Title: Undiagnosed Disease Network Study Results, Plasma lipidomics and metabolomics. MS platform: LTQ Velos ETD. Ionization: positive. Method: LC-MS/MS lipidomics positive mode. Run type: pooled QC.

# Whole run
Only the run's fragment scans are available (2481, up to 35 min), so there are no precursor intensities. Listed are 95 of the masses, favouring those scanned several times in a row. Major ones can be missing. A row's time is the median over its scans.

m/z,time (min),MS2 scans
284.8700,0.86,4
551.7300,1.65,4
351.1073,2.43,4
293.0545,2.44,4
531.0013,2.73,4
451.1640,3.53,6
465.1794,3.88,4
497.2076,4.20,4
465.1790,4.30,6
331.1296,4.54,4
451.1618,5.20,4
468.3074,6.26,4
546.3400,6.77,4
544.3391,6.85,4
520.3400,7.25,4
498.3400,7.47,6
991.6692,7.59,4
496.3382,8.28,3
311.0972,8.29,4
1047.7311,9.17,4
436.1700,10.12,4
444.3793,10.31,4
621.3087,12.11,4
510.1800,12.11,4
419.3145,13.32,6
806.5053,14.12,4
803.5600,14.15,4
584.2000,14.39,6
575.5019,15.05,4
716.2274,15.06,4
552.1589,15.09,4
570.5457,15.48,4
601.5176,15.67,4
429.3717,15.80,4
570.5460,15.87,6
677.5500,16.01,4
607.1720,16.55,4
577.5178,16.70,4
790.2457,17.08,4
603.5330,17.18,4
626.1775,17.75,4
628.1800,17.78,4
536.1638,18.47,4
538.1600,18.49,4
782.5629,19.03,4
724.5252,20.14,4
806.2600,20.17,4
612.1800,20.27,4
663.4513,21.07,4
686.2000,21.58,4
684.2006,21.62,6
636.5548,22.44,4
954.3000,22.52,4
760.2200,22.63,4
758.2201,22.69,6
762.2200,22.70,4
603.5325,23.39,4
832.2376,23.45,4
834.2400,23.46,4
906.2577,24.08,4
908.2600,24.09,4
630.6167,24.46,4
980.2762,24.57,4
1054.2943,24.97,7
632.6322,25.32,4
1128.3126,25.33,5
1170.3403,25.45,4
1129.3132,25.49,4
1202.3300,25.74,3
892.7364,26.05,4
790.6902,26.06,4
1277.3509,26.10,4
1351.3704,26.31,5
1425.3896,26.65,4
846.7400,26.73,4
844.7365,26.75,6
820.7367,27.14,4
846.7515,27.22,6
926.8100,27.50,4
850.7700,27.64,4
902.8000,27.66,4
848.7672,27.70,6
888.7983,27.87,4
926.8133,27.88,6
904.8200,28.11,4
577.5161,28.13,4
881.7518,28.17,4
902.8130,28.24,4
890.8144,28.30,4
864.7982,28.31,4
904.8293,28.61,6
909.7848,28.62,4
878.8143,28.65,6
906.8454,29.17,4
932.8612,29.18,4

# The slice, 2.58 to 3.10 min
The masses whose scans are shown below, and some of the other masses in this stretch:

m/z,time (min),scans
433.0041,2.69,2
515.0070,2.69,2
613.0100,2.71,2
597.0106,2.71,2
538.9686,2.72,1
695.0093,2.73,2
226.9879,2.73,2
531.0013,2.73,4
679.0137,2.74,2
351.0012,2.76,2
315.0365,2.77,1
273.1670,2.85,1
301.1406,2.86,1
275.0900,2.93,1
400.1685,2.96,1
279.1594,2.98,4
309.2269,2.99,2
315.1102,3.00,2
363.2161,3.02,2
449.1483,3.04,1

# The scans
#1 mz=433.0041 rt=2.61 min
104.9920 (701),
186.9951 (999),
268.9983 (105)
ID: Likely salt cluster ion: C10H15O10Na6+. Confidence 0.87.

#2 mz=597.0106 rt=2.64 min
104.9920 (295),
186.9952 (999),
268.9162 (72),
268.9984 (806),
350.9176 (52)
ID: Likely salt cluster ion: C14H21O14Na8+. Confidence 0.94.

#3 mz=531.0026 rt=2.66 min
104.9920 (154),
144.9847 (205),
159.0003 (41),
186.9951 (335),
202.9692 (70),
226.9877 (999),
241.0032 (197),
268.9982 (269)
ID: Likely inorganic or metal-containing ion. A better scan would help confirm this. Confidence 0.52.

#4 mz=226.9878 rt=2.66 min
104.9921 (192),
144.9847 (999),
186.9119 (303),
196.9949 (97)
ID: Likely salt cluster ion: C4H7O5Na4+. Confidence 0.97.

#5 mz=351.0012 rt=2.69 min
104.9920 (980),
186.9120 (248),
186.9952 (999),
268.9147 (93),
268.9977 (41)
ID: Likely salt cluster ion: C8H12O8Na5+. Confidence 0.97.

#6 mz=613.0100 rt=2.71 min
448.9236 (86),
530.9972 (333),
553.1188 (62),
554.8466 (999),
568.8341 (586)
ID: Likely inorganic or metal-containing ion. Confidence 0.65.

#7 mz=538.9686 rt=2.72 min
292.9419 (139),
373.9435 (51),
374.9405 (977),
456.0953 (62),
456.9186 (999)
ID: Likely inorganic or metal-containing ion. Confidence 0.80.

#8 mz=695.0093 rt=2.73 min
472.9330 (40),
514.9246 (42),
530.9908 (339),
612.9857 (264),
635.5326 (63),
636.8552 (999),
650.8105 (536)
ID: Likely inorganic or metal-containing ion. Confidence 0.65.

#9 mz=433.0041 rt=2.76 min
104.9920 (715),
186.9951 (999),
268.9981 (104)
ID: Likely salt cluster ion: C10H15O10Na6+. Confidence 0.87.

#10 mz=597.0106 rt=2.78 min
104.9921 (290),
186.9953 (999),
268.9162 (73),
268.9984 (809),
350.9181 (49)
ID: Likely salt cluster ion: C14H21O14Na8+. Confidence 0.94.

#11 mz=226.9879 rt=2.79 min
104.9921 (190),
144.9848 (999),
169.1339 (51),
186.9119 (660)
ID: Likely salt cluster ion: C4H7O5Na4+. Confidence 0.97.

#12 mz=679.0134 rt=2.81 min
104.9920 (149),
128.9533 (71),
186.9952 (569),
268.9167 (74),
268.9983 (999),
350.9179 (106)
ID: Likely salt cluster ion: C16H24O16Na9+. Confidence 0.62.

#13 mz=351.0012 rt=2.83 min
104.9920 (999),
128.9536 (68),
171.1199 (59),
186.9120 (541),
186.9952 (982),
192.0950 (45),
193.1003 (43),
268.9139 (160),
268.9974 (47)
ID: Likely salt cluster ion: C8H12O8Na5+. Confidence 0.97.

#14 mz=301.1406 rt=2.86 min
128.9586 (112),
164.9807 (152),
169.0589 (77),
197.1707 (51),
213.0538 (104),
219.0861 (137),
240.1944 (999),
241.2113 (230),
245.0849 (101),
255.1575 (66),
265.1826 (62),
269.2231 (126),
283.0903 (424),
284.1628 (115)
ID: The ion is C16H22NaO4+. Another ion of the same compound would help confirm this.

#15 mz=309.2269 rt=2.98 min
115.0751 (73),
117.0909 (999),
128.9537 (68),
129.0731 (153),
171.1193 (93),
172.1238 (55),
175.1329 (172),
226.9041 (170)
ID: Likely formula C15H32O6 ([M+H]+, ion C15H33O6+). Confidence 0.90.
Candidates for C15H32O6 [M+H]+, with the chance of each: PPG (5), CC(O)COC(C)COC(C)COC(C)COC(C)CO 8% | OCCCOCCCOCCCOCCCOCCCO 7% | other 85%
Fragment ions: 115.0751: C6H11O2+ | 117.0909: C6H13O2+ (C9H20O4 lost) | 175.1329: C9H19O3+ (C6H14O3 lost)

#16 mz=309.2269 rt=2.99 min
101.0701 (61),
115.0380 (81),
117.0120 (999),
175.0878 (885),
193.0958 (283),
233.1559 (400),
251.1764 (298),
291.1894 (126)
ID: The ion is C15H33O6+. A better scan would help confirm this. Some main peaks are unassigned, so the spectrum may be mixed.

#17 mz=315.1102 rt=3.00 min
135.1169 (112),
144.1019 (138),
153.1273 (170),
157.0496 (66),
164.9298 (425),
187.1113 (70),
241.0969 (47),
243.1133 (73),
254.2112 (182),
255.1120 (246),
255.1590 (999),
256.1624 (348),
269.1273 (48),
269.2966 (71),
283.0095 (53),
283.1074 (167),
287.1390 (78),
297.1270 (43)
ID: Small ions: 157.0496 C7H9O4+, 153.1273 C10H17O+, 144.1019 C7H14NO2+, 135.1169 C10H15+.

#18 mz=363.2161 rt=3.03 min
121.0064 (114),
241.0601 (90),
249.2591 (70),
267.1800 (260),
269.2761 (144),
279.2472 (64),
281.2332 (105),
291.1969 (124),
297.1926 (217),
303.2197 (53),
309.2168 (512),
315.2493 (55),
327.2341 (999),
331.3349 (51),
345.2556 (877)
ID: The ion is C21H31O5+. A better scan would help confirm this. Some main peaks are unassigned, so the spectrum may be mixed.

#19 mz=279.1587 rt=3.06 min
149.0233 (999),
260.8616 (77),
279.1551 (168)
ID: [M+H]+ of C16H22O4; a weak lead is Dibutyl phthalate, CCCCOC(=O)c1ccccc1C(=O)OCCCC or something close to it. Confidence 0.51.
Fragment ions: 149.0233: C8H5O3+ (C8H18O lost)

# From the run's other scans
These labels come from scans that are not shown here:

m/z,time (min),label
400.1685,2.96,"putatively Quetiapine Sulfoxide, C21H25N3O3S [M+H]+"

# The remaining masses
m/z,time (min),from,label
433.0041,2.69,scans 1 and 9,probably a salt cluster ion
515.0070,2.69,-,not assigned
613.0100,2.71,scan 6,probably an inorganic or metal-containing ion
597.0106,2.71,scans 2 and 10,probably a salt cluster ion
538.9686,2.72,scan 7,probably an inorganic or metal-containing ion
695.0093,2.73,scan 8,probably an inorganic or metal-containing ion
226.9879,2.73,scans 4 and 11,probably a salt cluster ion
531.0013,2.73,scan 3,probably an inorganic or metal-containing ion
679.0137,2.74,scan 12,probably a salt cluster ion
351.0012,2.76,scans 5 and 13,probably a salt cluster ion
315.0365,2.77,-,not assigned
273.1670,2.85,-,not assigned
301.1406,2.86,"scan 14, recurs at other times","probably C16H22NaO4+ (perhaps background, or a peak's tail)"
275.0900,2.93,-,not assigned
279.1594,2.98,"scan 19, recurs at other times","tentatively Dibutyl phthalate or an isomer, C16H22O4 [M+H]+, usually a lab contaminant (perhaps background, or a peak's tail)"
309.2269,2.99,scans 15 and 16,probably C15H32O6 [M+H]+
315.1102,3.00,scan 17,not assigned
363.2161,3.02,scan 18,probably C21H31O5+ (the spectrum may be mixed)
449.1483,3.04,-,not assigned